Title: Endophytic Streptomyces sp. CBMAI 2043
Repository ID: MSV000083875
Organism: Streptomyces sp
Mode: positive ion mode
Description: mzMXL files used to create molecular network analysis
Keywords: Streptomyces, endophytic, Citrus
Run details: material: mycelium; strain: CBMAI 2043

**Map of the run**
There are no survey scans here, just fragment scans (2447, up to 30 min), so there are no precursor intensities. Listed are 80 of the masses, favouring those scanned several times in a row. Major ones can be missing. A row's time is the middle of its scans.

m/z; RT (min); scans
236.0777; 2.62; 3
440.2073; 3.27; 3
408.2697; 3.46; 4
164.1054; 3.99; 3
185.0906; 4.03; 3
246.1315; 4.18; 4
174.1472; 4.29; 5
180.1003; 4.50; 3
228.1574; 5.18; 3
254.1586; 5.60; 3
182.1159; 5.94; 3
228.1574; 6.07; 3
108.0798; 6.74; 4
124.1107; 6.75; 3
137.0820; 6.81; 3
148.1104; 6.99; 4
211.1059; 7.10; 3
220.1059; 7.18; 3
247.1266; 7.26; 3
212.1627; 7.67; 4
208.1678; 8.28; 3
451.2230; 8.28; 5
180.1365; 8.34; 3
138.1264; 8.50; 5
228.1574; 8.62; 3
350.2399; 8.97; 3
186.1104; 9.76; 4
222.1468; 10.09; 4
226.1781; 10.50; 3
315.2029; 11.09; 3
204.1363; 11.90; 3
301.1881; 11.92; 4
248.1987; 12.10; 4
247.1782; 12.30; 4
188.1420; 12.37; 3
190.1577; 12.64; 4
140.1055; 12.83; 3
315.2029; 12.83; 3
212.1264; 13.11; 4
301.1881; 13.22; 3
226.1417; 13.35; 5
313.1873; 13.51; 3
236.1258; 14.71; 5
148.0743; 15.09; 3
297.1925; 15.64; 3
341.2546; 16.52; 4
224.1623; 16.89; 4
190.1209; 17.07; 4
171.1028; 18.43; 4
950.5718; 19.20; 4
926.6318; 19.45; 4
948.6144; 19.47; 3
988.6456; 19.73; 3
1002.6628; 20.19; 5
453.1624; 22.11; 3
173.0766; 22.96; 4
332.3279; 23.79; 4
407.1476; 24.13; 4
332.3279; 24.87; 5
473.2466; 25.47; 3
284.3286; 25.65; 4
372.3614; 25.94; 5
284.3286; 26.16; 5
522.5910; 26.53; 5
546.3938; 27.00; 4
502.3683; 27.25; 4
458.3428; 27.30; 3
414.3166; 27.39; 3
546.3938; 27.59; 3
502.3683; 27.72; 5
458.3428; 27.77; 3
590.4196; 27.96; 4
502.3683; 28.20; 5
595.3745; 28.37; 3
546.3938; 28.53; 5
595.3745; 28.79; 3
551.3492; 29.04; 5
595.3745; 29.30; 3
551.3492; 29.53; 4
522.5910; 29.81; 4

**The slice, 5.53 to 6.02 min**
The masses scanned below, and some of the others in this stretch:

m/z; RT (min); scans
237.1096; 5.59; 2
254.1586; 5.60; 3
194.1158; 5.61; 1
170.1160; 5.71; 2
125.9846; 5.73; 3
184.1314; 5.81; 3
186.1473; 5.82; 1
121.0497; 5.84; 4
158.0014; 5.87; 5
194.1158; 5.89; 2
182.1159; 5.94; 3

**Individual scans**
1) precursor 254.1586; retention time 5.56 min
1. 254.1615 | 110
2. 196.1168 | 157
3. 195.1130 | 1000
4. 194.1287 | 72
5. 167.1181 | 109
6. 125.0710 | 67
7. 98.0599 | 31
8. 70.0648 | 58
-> Ion C11H20N5O2+, likely [M+H]+ of C11H19N5O2; structure open. Likely class: Carboxylic acids and derivatives.
Possible structures for C11H19N5O2 [M+H]+ (probability):
- 0.51 Verpacamide A, NC(N)=NCCCC1NC(=O)C2CCCN2C1=O
- 0.49 none of these
Peak formulas, by exact mass:
- m/z 70.0648 C4H8N+
- m/z 125.0710 C6H9N2O+
- m/z 167.1181 C9H15N2O+
- m/z 194.1287 C10H16N3O+
- m/z 195.1130 C10H15N2O2+
- m/z 254.1615 C11H20N5O2+ (precursor)

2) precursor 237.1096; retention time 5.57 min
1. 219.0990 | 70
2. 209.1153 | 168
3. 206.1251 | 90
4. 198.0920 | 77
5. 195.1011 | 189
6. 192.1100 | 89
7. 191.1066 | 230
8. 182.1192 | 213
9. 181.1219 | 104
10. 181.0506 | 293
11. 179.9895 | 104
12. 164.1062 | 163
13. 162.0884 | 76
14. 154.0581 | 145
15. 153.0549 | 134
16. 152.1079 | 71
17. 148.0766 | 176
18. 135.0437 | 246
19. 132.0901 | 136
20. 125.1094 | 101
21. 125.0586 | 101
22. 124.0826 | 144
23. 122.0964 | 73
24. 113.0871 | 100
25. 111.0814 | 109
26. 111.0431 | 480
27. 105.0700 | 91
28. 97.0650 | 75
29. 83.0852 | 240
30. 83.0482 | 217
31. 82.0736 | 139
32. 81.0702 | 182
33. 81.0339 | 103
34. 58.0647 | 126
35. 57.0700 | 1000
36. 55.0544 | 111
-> Composition C13H17O4+; not identified further.
Peak formulas, by exact mass:
- m/z 55.0544 C4H7+
- m/z 57.0700 C4H9+
- m/z 81.0339 C5H5O+
- m/z 81.0702 C6H9+
- m/z 83.0482 C5H7O+
- m/z 83.0852 C6H11+
- m/z 97.0650 C6H9O+
- m/z 105.0700 C8H9+
- m/z 111.0814 C7H11O+
- m/z 135.0437 C8H7O2+
- m/z 153.0549 C8H9O3+
- m/z 181.1219 C11H17O2+
- m/z 191.1066 C12H15O2+
- m/z 195.1011 C11H15O3+

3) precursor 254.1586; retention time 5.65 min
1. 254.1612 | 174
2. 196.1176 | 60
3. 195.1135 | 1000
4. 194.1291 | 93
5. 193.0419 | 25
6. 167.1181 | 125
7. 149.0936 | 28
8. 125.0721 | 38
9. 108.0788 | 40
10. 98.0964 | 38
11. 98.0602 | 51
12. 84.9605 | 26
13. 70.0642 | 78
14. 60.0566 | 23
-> Ion C11H20N5O2+, likely [M+H]+ of C11H19N5O2; structure open. Likely class: Carboxylic acids and derivatives.
Possible structures for C11H19N5O2 [M+H]+ (probability):
- 0.51 Verpacamide A, NC(N)=NCCCC1NC(=O)C2CCCN2C1=O
- 0.49 none of these
Peak formulas, by exact mass:
- m/z 70.0642 C4H8N+
- m/z 98.0602 C5H8NO+
- m/z 167.1181 C9H15N2O+
- m/z 194.1291 C10H16N3O+
- m/z 195.1135 C10H15N2O2+
- m/z 254.1612 C11H20N5O2+ (precursor)

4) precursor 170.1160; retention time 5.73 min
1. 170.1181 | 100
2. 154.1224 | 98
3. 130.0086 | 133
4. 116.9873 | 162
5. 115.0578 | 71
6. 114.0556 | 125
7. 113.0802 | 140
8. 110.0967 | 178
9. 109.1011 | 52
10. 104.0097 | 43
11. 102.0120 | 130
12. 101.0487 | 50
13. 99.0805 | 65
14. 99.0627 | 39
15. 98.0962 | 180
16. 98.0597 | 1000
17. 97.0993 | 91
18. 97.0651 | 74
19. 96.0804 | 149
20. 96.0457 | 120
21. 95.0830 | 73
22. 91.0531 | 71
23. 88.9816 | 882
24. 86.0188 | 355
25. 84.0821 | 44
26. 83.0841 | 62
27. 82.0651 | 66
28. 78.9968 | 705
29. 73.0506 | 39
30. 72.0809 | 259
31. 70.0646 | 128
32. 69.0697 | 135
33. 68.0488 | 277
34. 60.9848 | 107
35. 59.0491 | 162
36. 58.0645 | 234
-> Ion C9H16NO2+, likely [M+H]+ of C9H15NO2; structure open.
Peak formulas, by exact mass:
- m/z 58.0645 C3H8N+
- m/z 59.0491 C3H7O+
- m/z 68.0488 C4H6N+
- m/z 69.0697 C5H9+
- m/z 70.0646 C4H8N+
- m/z 72.0809 C4H10N+
- m/z 82.0651 C5H8N+
- m/z 96.0804 C6H10N+
- m/z 97.0651 C6H9O+
- m/z 98.0597 C5H8NO+
- m/z 98.0962 C6H12N+
- m/z 99.0805 C6H11O+
- m/z 109.1011 C8H13+
- m/z 110.0967 C7H12N+
- m/z 114.0556 C5H8NO2+
- m/z 170.1181 C9H16NO2+ (precursor)

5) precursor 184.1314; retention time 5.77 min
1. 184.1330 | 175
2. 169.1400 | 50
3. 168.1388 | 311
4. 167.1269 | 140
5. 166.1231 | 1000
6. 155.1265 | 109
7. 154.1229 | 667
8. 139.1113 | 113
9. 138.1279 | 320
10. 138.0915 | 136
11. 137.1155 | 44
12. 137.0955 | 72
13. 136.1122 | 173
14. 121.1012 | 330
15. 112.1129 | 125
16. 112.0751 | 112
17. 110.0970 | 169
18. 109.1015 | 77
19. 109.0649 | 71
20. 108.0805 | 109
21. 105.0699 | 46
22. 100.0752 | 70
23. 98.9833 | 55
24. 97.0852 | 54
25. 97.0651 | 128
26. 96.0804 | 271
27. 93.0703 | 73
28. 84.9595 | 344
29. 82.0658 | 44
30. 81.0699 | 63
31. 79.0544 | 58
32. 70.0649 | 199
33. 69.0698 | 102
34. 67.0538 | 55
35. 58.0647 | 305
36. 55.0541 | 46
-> Ion C10H18NO2+, likely [M+H]+ of C10H17NO2; structure open.
Possible structures for C10H17NO2 [M+H]+ (probability):
- 0.16 Methyprylon, CCC1(CC)C(=O)NCC(C)C1=O
- 0.04 2-ethyl-2-(hydroxymethyl)-1-azabicyclo[2.2.2]octan-3-one, CCC1(CO)C(=O)C2CCN1CC2
- 0.80 none of these
Peak formulas, by exact mass:
- m/z 55.0541 C4H7+
- m/z 58.0647 C3H8N+
- m/z 67.0538 C5H7+
- m/z 69.0698 C5H9+
- m/z 70.0649 C4H8N+
- m/z 79.0544 C6H7+
- m/z 81.0699 C6H9+
- m/z 82.0658 C5H8N+
- m/z 93.0703 C7H9+
- m/z 96.0804 C6H10N+
- m/z 97.0651 C6H9O+
- m/z 100.0752 C5H10NO+
- m/z 105.0699 C8H9+
- m/z 108.0805 C7H10N+
- m/z 109.0649 C7H9O+
- m/z 109.1015 C8H13+
- m/z 110.0970 C7H12N+
- m/z 112.0751 C6H10NO+
- m/z 112.1129 C7H14N+
- m/z 121.1012 C9H13+
- m/z 136.1122 C9H14N+
- m/z 137.0955 C9H13O+
- m/z 138.0915 C8H12NO+
- m/z 138.1279 C9H16N+
- m/z 139.1113 C9H15O+
- m/z 154.1229 C9H16NO+
- m/z 166.1231 C10H16NO+
- m/z 184.1330 C10H18NO2+ (precursor)

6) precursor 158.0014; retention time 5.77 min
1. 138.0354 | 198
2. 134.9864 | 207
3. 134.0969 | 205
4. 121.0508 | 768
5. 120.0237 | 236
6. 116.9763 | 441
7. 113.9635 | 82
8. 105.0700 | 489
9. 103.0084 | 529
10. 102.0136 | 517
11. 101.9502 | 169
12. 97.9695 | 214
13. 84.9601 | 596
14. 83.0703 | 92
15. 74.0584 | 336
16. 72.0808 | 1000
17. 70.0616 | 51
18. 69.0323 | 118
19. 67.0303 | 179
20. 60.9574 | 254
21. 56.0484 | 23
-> No confident formula. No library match.

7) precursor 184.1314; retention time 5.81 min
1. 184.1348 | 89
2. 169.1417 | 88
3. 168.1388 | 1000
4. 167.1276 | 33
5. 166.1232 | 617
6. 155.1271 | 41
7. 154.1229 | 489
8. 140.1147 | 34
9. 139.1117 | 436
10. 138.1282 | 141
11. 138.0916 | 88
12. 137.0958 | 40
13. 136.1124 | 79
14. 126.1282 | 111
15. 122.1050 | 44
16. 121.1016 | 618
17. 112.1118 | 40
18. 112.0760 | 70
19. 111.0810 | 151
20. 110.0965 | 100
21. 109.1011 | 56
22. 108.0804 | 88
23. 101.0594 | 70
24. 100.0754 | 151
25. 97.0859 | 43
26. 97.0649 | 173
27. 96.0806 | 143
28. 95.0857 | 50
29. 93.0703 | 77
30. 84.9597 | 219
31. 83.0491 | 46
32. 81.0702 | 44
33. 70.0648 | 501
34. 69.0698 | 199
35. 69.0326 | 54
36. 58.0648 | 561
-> Composition C10H18NO2+; not identified further.
Peak formulas, by exact mass:
- m/z 58.0648 C3H8N+
- m/z 69.0326 C4H5O+
- m/z 69.0698 C5H9+
- m/z 70.0648 C4H8N+
- m/z 81.0702 C6H9+
- m/z 83.0491 C5H7O+
- m/z 93.0703 C7H9+
- m/z 95.0857 C7H11+
- m/z 96.0806 C6H10N+
- m/z 97.0649 C6H9O+
- m/z 100.0754 C5H10NO+
- m/z 101.0594 C5H9O2+
- m/z 108.0804 C7H10N+
- m/z 109.1011 C8H13+
- m/z 110.0965 C7H12N+
- m/z 111.0810 C7H11O+
- m/z 112.0760 C6H10NO+
- m/z 112.1118 C7H14N+
- m/z 121.1016 C9H13+
- m/z 126.1282 C8H16N+
- m/z 136.1124 C9H14N+
- m/z 138.0916 C8H12NO+
- m/z 138.1282 C9H16N+
- m/z 139.1117 C9H15O+
- m/z 154.1229 C9H16NO+
- m/z 166.1232 C10H16NO+
- m/z 184.1348 C10H18NO2+ (precursor)

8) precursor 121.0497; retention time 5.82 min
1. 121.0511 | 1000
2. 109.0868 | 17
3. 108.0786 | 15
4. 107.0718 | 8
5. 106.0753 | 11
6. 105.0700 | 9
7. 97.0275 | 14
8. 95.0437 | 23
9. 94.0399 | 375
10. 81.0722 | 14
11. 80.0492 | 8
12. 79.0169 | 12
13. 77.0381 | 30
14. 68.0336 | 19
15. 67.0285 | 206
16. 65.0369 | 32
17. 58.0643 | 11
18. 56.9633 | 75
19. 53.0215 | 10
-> Ion C5H5N4+, likely [M+H]+ of C5H4N4; structure open. A better scan would help confirm this.
Possible structures for C5H4N4 [M+H]+ (probability):
- 0.32 Purine, c1ncc2nc[nH]c2n1
- 0.04 1H-pyrrolo[2,3-d]imidazol-5-imine, N=C1C=c2[nH]cnc2=N1
- 0.64 none of these
Peak formulas, by exact mass:
- m/z 67.0285 C3H3N2+
- m/z 94.0399 C4H4N3+
- m/z 121.0511 C5H5N4+ (precursor)

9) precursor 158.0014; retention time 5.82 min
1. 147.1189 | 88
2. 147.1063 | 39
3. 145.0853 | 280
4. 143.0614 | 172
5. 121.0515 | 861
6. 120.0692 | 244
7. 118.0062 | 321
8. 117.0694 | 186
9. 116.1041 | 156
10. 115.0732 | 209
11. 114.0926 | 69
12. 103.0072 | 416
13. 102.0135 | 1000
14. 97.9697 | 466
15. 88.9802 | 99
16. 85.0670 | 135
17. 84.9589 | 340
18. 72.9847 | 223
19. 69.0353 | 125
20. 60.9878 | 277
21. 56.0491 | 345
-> No confident formula. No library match.

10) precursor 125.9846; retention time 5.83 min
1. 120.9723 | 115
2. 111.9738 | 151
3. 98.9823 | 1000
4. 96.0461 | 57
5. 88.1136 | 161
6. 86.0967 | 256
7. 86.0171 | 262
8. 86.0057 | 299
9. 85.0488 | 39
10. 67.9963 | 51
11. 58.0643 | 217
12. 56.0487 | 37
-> No confident formula. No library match.

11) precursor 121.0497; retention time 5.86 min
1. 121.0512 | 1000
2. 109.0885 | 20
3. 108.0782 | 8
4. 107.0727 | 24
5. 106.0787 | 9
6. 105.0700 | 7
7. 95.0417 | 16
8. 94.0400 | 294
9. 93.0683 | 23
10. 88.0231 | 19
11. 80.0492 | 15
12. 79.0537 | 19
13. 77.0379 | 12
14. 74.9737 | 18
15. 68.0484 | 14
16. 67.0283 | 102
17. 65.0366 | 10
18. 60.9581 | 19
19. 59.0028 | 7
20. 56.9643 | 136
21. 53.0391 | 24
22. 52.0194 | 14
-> Ion C5H5N4+, likely [M+H]+ of C5H4N4; structure open. A better scan would help confirm this.
Possible structures for C5H4N4 [M+H]+ (probability):
- 0.32 Purine, c1ncc2nc[nH]c2n1
- 0.04 1H-pyrrolo[2,3-d]imidazol-5-imine, N=C1C=c2[nH]cnc2=N1
- 0.64 none of these
Peak formulas, by exact mass:
- m/z 67.0283 C3H3N2+
- m/z 94.0400 C4H4N3+
- m/z 121.0512 C5H5N4+ (precursor)

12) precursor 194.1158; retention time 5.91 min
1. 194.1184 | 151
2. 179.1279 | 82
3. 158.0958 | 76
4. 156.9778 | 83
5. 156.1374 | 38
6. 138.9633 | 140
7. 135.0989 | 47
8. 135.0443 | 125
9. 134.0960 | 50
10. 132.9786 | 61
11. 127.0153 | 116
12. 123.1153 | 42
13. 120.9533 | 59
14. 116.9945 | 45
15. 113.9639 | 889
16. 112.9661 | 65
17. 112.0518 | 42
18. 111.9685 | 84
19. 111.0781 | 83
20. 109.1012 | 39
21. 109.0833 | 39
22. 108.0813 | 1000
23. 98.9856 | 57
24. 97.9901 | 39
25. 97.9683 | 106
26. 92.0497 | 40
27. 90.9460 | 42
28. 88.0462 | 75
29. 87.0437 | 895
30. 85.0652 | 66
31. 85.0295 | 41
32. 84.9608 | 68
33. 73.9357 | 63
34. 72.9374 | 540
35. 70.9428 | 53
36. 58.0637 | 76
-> Ion C11H16NO2+, likely [M+H]+ of C11H15NO2; structure open.
Peak formulas, by exact mass:
- m/z 85.0652 C5H9O+
- m/z 87.0437 C4H7O2+
- m/z 108.0813 C7H10N+
- m/z 134.0960 C9H12N+
- m/z 135.0443 C8H7O2+
- m/z 158.0958 C11H12N+
- m/z 194.1184 C11H16NO2+ (precursor)

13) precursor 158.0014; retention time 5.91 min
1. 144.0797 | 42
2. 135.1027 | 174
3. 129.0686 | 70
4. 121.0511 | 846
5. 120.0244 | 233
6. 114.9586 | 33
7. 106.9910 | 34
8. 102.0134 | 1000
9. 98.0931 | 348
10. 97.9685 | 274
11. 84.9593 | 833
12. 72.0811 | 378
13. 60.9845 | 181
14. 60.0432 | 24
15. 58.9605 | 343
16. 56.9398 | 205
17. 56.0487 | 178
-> No confident formula. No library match.

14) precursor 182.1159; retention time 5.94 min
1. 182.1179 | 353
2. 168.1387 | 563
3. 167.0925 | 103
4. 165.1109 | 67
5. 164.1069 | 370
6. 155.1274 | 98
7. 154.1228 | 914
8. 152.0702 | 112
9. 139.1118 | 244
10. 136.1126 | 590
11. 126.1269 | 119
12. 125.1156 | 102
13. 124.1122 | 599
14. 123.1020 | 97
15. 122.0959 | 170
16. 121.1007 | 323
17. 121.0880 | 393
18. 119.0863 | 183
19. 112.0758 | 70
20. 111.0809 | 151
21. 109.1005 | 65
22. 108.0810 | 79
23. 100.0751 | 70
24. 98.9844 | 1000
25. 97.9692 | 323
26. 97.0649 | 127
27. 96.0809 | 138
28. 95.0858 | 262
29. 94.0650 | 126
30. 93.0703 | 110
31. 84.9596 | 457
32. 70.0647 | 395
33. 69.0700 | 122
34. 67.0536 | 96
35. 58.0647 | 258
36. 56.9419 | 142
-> Ion C10H16NO2+, likely [M+H]+ of C10H15NO2; structure open.
Peak formulas, by exact mass:
- m/z 58.0647 C3H8N+
- m/z 67.0536 C5H7+
- m/z 69.0700 C5H9+
- m/z 70.0647 C4H8N+
- m/z 93.0703 C7H9+
- m/z 94.0650 C6H8N+
- m/z 95.0858 C7H11+
- m/z 96.0809 C6H10N+
- m/z 97.0649 C6H9O+
- m/z 100.0751 C5H10NO+
- m/z 108.0810 C7H10N+
- m/z 109.1005 C8H13+
- m/z 111.0809 C7H11O+
- m/z 112.0758 C6H10NO+
- m/z 119.0863 C9H11+
- m/z 121.0880 C8H11N+•
- m/z 121.1007 C9H13+
- m/z 122.0959 C8H12N+
- m/z 124.1122 C8H14N+
- m/z 126.1269 C8H16N+
- m/z 136.1126 C9H14N+
- m/z 139.1118 C9H15O+
- m/z 152.0702 C8H10NO2+
- m/z 154.1228 C9H16NO+
- m/z 164.1069 C10H14NO+
- m/z 182.1179 C10H16NO2+ (precursor)

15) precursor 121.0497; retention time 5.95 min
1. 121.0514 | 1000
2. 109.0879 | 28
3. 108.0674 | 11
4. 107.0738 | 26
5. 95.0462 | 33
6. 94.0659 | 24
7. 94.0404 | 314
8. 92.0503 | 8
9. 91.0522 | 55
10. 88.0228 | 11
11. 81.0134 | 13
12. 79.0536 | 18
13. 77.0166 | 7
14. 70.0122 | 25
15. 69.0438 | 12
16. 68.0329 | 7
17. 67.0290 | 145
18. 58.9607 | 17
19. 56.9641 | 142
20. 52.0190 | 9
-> Likely Purine, c1ncc2nc[nH]c2n1 (C5H4N4, [M+H]+). A better scan would help confirm this.
Possible structures for C5H4N4 [M+H]+ (probability):
- 0.80 Purine, c1ncc2nc[nH]c2n1
- 0.20 none of these
Peak formulas, by exact mass:
- m/z 67.0290 C3H3N2+
- m/z 94.0404 C4H4N3+
- m/z 121.0514 C5H5N4+ (precursor)

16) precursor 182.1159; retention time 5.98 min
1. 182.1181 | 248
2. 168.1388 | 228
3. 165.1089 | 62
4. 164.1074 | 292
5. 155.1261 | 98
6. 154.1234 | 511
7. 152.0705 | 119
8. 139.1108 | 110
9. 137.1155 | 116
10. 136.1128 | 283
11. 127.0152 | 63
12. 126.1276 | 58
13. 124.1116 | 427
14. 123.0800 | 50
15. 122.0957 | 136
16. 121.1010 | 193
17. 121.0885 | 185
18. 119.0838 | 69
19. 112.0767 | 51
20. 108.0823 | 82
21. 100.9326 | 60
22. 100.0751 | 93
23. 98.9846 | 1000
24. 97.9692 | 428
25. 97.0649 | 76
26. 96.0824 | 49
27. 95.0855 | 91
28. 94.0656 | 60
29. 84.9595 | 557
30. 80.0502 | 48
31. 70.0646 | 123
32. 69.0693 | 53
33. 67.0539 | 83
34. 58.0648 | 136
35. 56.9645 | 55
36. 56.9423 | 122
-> Ion C10H16NO2+, likely [M+H]+ of C10H15NO2; structure open.

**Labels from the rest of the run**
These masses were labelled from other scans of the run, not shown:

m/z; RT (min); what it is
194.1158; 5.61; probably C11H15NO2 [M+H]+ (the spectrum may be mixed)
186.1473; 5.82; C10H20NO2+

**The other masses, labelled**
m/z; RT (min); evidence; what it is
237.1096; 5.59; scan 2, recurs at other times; C13H17O4+ (perhaps background, or a peak's tail)
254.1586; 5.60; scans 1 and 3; probably C11H19N5O2 [M+H]+
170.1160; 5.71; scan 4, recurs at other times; probably C9H15NO2 [M+H]+ (perhaps background, or a peak's tail)
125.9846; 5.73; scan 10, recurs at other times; unknown (perhaps background, or a peak's tail)
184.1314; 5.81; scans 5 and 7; probably C10H17NO2 [M+H]+
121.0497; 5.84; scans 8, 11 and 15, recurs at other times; likely Purine, C5H4N4 [M+H]+ (perhaps background, or a peak's tail)
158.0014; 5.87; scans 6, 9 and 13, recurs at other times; unknown (perhaps background, or a peak's tail)
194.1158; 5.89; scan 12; probably C11H15NO2 [M+H]+
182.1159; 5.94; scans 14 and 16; probably C10H15NO2 [M+H]+